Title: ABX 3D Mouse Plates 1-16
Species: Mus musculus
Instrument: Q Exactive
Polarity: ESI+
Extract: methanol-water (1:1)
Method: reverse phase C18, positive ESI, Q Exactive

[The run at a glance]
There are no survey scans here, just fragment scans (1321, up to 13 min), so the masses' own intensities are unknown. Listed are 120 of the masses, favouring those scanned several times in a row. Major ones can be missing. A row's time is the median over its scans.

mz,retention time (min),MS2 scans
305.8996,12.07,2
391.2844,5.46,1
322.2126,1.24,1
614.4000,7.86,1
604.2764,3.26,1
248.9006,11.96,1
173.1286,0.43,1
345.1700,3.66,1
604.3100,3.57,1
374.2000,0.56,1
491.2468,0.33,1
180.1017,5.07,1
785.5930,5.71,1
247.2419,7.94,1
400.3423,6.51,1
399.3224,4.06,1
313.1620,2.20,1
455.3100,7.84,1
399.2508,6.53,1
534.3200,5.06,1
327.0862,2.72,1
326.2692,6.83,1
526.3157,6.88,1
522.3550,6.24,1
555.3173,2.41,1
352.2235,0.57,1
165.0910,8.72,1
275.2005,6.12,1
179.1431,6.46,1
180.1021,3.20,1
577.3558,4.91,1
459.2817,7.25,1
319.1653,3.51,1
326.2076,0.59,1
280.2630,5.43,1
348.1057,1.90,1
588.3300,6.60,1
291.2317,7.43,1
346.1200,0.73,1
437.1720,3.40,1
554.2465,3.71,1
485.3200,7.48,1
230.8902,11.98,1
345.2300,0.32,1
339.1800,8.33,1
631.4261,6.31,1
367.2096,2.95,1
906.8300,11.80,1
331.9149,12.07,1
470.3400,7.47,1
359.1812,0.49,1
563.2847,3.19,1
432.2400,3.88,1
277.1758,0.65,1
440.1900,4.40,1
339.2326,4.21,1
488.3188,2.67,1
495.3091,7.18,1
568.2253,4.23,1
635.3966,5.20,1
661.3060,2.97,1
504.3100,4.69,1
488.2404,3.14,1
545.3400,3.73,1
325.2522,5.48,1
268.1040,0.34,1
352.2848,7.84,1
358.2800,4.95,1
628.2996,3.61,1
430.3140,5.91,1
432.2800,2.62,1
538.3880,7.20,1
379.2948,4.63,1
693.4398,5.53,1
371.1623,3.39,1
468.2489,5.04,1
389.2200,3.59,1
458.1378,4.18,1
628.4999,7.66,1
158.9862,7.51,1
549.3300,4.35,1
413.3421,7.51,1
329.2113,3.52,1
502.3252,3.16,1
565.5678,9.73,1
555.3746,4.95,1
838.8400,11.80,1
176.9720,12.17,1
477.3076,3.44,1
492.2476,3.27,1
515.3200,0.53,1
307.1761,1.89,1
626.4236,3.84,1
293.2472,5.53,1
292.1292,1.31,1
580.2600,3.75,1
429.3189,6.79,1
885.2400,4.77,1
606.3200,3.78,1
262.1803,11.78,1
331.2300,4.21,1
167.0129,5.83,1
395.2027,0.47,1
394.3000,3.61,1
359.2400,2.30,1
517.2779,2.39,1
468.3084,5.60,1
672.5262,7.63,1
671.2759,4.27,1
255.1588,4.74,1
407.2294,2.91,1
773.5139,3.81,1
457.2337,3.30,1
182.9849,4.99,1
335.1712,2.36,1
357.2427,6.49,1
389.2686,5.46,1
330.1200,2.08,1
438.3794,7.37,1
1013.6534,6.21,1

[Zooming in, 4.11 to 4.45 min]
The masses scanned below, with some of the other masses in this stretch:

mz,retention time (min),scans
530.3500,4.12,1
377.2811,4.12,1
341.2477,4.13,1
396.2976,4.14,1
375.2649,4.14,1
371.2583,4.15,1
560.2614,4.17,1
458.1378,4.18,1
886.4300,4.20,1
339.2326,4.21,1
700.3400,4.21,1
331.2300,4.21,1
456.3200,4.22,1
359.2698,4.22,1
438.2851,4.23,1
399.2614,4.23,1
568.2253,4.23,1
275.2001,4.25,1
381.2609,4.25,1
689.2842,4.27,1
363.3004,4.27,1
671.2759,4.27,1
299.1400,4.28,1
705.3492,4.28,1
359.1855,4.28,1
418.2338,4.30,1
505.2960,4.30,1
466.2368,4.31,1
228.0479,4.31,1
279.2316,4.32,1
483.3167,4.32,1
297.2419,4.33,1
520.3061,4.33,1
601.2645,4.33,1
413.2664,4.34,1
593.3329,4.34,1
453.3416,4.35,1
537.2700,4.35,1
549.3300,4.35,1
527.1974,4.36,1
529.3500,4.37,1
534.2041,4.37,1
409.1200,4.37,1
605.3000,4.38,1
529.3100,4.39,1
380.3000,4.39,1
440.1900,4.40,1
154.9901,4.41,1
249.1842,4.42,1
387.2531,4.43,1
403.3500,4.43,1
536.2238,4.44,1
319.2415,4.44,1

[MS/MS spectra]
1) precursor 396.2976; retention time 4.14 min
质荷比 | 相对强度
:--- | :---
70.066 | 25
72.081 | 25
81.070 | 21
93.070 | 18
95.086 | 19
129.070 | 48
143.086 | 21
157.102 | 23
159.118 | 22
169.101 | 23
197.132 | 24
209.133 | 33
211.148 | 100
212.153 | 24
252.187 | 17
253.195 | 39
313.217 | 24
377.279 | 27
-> Fragments with one fitting formula: 169.101 C13H13+, 159.118 C12H15+, 157.102 C12H13+, 143.086 C11H11+, 129.070 C10H9+, 95.086 C7H11+, 93.070 C7H9+, 81.070 C6H9+, 72.081 C4H10N+, 70.066 C4H8N+.

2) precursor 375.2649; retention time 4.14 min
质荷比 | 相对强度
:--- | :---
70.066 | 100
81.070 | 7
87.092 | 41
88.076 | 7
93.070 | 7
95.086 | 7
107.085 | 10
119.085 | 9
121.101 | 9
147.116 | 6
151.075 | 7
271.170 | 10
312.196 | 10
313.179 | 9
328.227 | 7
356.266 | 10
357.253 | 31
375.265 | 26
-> Composition C22H35N2O3+; not identified further.
Peak formulas, by exact mass:
375.265 = C22H35N2O3+ (precursor)
357.253 = C22H33N2O2+ loss of H2O
328.227 = C21H30NO2+ loss of CH5NO
312.196 = C20H26NO2+
271.170 = C18H23O2+
151.075 = C9H11O2+
121.101 = C9H13+
119.085 = C9H11+
107.085 = C8H11+
95.086 = C7H11+
93.070 = C7H9+
88.076 = C4H10NO+
87.092 = C4H11N2+
81.070 = C6H9+
70.066 = C4H8N+

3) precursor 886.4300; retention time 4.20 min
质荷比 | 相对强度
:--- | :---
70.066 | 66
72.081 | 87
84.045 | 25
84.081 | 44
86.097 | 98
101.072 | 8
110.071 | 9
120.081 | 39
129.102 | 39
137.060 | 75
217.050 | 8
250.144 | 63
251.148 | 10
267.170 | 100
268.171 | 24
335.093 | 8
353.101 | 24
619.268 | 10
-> Fragments with one fitting formula: 129.102 C6H13N2O+, 120.081 C8H10N+, 110.071 C5H8N3+, 101.072 C4H9N2O+, 86.097 C5H12N+, 84.081 C5H10N+, 84.045 C4H6NO+, 72.081 C4H10N+, 70.066 C4H8N+.

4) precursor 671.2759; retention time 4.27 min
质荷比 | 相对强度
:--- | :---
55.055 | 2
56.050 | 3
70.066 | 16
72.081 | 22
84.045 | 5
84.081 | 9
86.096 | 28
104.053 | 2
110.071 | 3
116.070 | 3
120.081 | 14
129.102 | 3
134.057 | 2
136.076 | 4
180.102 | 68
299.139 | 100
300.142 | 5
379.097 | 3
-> Fragments with one fitting formula: 120.081 C8H10N+, 86.096 C5H12N+, 84.081 C5H10N+, 72.081 C4H10N+, 70.066 C4H8N+.

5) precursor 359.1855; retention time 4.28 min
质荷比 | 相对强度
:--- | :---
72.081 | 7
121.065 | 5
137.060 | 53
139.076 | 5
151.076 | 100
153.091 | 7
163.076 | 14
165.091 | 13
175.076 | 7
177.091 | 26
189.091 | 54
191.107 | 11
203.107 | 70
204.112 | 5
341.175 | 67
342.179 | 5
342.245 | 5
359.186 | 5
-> Composition C21H27O5+; not identified further.
Peak formulas, by exact mass:
359.186 = C21H27O5+ (precursor)
341.175 = C21H25O4+ loss of H2O
203.107 = C13H15O2+
191.107 = C12H15O2+
189.091 = C12H13O2+
177.091 = C11H13O2+
175.076 = C11H11O2+
165.091 = C10H13O2+
163.076 = C10H11O2+
153.091 = C9H13O2+
151.076 = C9H11O2+
139.076 = C8H11O2+
137.060 = C8H9O2+
121.065 = C8H9O+

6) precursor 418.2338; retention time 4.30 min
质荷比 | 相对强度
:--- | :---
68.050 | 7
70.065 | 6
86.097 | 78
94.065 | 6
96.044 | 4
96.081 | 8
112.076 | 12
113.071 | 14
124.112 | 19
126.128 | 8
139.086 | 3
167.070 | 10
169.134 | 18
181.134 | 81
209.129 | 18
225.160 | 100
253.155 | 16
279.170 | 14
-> Ranked ion formulas (unconfirmed): C22H32N3O5+ 0.66. The first would be C22H31N3O5 as [M+H]+. Assuming C22H32N3O5+: fragments: 279.170 C15H23N2O3+, 253.155 C13H21N2O3+, 225.160 C12H21N2O2+, 209.129 C11H17N2O2+, 181.134 C10H17N2O+, 169.134 C9H17N2O+, 167.070 C9H11O3+, 126.128 C8H16N+, 124.112 C8H14N+, 113.071 C5H9N2O+, 112.076 C6H10NO+, 96.081 C6H10N+, 94.065 C6H8N+, 86.097 C5H12N+, 70.065 C4H8N+, 68.050 C4H6N+.

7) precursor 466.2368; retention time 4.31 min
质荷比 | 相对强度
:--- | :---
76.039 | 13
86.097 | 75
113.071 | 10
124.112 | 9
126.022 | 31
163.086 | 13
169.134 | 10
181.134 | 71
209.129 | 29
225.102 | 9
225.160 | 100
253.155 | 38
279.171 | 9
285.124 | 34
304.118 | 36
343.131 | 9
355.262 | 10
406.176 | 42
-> Fragments with one fitting formula: 169.134 C9H17N2O+, 124.112 C8H14N+, 113.071 C5H9N2O+, 86.097 C5H12N+, 76.039 C2H6NO2+. Ranked ion formulas (unconfirmed): C23H36N3O5S+ 0.20.

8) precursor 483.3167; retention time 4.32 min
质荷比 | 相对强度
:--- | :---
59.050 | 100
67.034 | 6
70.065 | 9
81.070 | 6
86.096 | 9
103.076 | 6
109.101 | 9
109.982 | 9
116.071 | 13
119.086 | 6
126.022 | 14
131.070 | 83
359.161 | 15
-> Tentative composition C23H47O10+. This ion alone may not settle the call.
Peak formulas, by exact mass:
131.070 = C6H11O3+
119.086 = C9H11+
109.101 = C8H13+
103.076 = C5H11O2+
81.070 = C6H9+
59.050 = C3H7O+

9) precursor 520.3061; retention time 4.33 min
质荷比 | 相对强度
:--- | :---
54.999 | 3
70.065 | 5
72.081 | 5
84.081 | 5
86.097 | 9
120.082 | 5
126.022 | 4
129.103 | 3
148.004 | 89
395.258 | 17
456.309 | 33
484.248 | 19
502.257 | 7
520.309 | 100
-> Ion C27H47NNaO5S+, likely [M+Na]+ of C27H47NO5S; structure open.
Peak formulas, by exact mass:
520.309 = C27H47NNaO5S+ (precursor)
456.309 = C26H43NNaO4+ loss of CH4OS
395.258 = C21H40NaO3S+
126.022 = C2H8NO3S+
120.082 = C8H10N+
86.097 = C5H12N+
84.081 = C5H10N+
72.081 = C4H10N+
70.065 = C4H8N+
Chance of each structure for C27H47NO5S [M+Na]+:
CC1CCC2(C)C(C1)CC(O)C1C2CCC2(C)C(C(C)CCC(=O)NCCS(=O)(=O)O)CCC12 0.08
CC(CCC(=O)NCCS(=O)(=O)O)C1CCC2C1(C)CCC1C3(C)CCCCC3CC(O)C12C 0.07
COC1CCC2(C)C(CCC3C2CCC2(C)C(C(C)CCC(=O)NCCS(=O)(=O)O)CCC32)C1 (in silico) 0.07
CC(CCCC(=O)NCCS(=O)(=O)O)C1CCC2C3CCC4CC(O)CCC4(C)C3CCC12C (in silico) 0.04
CC(CC(C)C1CCC2C3CCC4CC(O)CCC4(C)C3CCC12C)C(=O)NCCS(=O)(=O)O 0.04
something else 0.70

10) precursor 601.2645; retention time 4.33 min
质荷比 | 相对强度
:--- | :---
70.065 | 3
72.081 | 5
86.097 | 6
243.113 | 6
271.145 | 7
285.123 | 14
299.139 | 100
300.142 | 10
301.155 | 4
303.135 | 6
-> Composition C33H37N4O7+; not identified further. Class: Tetrapyrroles and derivatives.
Peak formulas, by exact mass:
303.135 = C16H19N2O4+
301.155 = C17H21N2O3+
299.139 = C17H19N2O3+
285.123 = C16H17N2O3+
271.145 = C16H19N2O2+
243.113 = C14H15N2O2+
86.097 = C5H12N+
72.081 = C4H10N+

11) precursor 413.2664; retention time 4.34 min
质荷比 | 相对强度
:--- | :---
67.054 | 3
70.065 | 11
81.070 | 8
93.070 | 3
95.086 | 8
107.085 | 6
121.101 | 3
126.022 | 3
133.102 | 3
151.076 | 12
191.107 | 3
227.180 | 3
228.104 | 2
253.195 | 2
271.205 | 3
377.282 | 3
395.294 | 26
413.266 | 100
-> Fragments with one fitting formula: 133.102 C10H13+, 121.101 C9H13+, 107.085 C8H11+, 95.086 C7H11+, 93.070 C7H9+, 81.070 C6H9+, 70.065 C4H8N+, 67.054 C5H7+.

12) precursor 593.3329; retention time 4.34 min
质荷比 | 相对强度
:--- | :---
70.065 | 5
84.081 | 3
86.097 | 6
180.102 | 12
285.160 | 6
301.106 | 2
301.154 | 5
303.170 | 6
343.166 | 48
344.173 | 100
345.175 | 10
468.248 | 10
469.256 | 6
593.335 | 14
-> Ion C33H45N4O6+, likely [M+H]+ of C33H44N4O6; structure open.
Peak formulas, by exact mass:
593.335 = C33H45N4O6+ (precursor)
468.248 = C26H34N3O5+
344.173 = C19H24N2O4+•
343.166 = C19H23N2O4+
303.170 = C17H23N2O3+
301.154 = C17H21N2O3+
285.160 = C17H21N2O2+
180.102 = C10H14NO2+
86.097 = C5H12N+
70.065 = C4H8N+
Chance of each structure for C33H44N4O6 [M+H]+:
CCC1=C(C)C(Cc2[nH]c(C=C3N=C(CC4NC(=O)C(C)C4CC)C(C)=C3CCC(=O)O)c(CCC(=O)O)c2C)NC1=O (in silico) 0.16
something else 0.84

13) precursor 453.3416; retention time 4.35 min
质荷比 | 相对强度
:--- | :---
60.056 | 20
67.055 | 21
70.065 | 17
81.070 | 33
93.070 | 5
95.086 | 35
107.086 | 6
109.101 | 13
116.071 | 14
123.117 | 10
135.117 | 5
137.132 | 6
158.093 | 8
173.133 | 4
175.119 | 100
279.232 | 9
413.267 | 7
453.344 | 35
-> Ion C24H45N4O4+; neutral C24H44N4O4, RDBE 5; structure open.
Peak formulas, by exact mass:
453.344 = C24H45N4O4+ (precursor)
279.232 = C18H31O2+
175.119 = C6H15N4O2+
158.093 = C6H12N3O2+
137.132 = C10H17+
135.117 = C10H15+
123.117 = C9H15+
116.071 = C5H10NO2+
109.101 = C8H13+
107.086 = C8H11+
95.086 = C7H11+
93.070 = C7H9+
81.070 = C6H9+
70.065 = C4H8N+
67.055 = C5H7+

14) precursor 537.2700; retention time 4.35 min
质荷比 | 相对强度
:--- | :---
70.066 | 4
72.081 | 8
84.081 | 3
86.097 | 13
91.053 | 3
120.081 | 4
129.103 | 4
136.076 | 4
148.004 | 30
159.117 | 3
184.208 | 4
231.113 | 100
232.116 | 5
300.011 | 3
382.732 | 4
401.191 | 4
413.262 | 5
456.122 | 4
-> Fragments with one fitting formula: 86.097 C5H12N+, 72.081 C4H10N+.

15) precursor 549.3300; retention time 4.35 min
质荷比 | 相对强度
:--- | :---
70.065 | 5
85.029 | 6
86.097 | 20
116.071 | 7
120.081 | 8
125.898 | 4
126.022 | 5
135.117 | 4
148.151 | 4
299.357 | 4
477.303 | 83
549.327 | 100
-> Fragments with one fitting formula: 120.081 C8H10N+, 116.071 C5H10NO2+, 86.097 C5H12N+, 85.029 C4H5O2+, 70.065 C4H8N+.

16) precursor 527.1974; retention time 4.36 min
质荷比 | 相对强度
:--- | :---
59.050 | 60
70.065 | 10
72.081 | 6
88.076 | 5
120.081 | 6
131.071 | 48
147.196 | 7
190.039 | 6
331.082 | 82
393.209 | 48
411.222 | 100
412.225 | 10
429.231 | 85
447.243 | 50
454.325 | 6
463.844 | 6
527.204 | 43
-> Fragments with one fitting formula: 131.071 C6H11O3+, 120.081 C8H10N+, 88.076 C4H10NO+, 72.081 C4H10N+, 70.065 C4H8N+, 59.050 C3H7O+.

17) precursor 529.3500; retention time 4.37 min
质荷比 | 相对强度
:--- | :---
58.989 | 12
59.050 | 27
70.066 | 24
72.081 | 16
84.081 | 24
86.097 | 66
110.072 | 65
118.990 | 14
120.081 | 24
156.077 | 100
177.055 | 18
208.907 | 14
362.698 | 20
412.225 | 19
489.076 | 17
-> Fragments with one fitting formula: 156.077 C6H10N3O2+, 120.081 C8H10N+, 110.072 C5H8N3+, 86.097 C5H12N+, 84.081 C5H10N+, 72.081 C4H10N+, 70.066 C4H8N+, 59.050 C3H7O+.

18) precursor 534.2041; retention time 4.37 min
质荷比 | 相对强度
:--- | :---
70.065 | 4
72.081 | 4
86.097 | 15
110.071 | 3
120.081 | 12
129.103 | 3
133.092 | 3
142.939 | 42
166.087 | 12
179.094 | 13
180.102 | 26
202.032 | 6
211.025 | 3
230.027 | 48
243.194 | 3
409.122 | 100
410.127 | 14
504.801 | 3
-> Fragments with one fitting formula: 166.087 C9H12NO2+, 120.081 C8H10N+, 86.097 C5H12N+.

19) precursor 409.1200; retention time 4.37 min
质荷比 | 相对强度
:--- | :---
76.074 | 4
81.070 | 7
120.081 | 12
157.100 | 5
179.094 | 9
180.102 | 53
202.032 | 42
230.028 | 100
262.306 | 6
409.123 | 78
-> Fragments with one fitting formula: 120.081 C8H10N+, 81.070 C6H9+. Ranked ion formulas (unconfirmed): C13H21N4O11+ 0.16.

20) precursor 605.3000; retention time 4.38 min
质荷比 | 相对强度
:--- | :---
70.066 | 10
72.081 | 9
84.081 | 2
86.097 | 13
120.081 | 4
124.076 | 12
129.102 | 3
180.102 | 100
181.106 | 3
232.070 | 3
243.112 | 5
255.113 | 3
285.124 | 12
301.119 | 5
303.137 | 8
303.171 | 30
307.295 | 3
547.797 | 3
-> Ion C33H41N4O7+, likely [M+H]+ of C33H40N4O7; structure open. Class: Tetrapyrroles and derivatives.
Peak formulas, by exact mass:
303.171 = C17H23N2O3+
301.119 = C16H17N2O4+
285.124 = C16H17N2O3+
243.112 = C14H15N2O2+
180.102 = C10H14NO2+
124.076 = C7H10NO+
86.097 = C5H12N+
72.081 = C4H10N+
70.066 = C4H8N+

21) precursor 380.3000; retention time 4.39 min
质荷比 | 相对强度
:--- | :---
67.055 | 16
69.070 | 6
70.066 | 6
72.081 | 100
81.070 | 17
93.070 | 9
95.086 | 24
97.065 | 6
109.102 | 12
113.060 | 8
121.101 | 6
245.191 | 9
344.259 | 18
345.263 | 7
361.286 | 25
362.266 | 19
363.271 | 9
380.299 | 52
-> Tentative composition C22H39N2O3+. What was isolated is the M+1 isotope of that ion.

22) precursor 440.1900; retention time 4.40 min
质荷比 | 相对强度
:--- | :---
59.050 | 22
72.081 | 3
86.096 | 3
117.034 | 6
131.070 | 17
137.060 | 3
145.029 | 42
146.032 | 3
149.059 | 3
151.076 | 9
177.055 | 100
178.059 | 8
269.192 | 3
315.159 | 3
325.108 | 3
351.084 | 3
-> Fragments with one fitting formula: 131.070 C6H11O3+, 59.050 C3H7O+. Ranked ion formulas (unconfirmed): C21H30NO9+ 0.11.

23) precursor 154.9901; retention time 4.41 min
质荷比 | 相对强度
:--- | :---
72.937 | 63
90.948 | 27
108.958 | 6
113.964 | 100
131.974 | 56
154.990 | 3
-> Likely inorganic or metal-containing ion.

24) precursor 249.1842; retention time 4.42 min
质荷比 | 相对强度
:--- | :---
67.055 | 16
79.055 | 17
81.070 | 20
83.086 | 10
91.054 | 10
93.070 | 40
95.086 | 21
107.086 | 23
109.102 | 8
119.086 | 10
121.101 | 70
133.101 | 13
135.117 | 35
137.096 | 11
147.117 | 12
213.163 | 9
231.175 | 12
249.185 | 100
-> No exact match. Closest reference: FA 18:3;O ([M+H-H2O]+ 277.2162), shifted by -28.0313 (-C2H4). 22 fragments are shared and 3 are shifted. That gives C16H25O2+. The formula is firmer than the structure.
Peak formulas, by exact mass:
249.185 = C16H25O2+ (precursor)
231.175 = C16H23O+ loss of H2O
213.163 = C16H21+ loss of 2 H2O
147.117 = C11H15+
137.096 = C9H13O+
135.117 = C10H15+
133.101 = C10H13+
121.101 = C9H13+
119.086 = C9H11+
109.102 = C8H13+
107.086 = C8H11+
95.086 = C7H11+
93.070 = C7H9+
91.054 = C7H7+
83.086 = C6H11+
81.070 = C6H9+
79.055 = C6H7+
67.055 = C5H7+

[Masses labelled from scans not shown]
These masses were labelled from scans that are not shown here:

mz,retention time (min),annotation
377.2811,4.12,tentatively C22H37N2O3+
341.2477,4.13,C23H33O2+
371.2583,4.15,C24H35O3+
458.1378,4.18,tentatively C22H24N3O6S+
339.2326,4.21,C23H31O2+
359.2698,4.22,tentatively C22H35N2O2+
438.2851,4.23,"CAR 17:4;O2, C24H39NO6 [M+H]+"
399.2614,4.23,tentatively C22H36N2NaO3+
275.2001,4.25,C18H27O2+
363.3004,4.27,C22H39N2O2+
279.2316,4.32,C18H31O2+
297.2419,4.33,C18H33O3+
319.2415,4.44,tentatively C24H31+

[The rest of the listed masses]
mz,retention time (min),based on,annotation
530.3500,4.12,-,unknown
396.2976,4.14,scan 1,unknown
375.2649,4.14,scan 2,C22H35N2O3+
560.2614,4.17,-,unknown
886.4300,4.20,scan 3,unknown
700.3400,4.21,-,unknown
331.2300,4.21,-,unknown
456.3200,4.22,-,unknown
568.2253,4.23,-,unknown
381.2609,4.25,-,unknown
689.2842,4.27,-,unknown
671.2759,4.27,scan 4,unknown
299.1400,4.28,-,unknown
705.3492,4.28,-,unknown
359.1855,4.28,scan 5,C21H27O5+
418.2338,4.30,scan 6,unknown
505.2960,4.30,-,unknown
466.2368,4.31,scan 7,unknown
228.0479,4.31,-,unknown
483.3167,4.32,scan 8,tentatively C23H47O10+
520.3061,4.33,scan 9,probably C27H47NO5S [M+Na]+
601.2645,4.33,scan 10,C33H37N4O7+
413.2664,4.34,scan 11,unknown
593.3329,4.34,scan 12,probably C33H44N4O6 [M+H]+
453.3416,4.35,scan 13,C24H45N4O4+
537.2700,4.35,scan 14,unknown
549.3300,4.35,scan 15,unknown
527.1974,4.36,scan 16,unknown
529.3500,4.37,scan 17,unknown
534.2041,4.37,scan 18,unknown
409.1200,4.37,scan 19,unknown
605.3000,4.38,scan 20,probably C33H40N4O7 [M+H]+
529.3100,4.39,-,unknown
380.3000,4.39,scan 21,perhaps an isotope peak of C22H39N2O3+
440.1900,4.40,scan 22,unknown
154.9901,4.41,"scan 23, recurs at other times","probably an inorganic or metal-containing ion (perhaps background, or a peak's tail)"
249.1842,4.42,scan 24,C16H25O2+
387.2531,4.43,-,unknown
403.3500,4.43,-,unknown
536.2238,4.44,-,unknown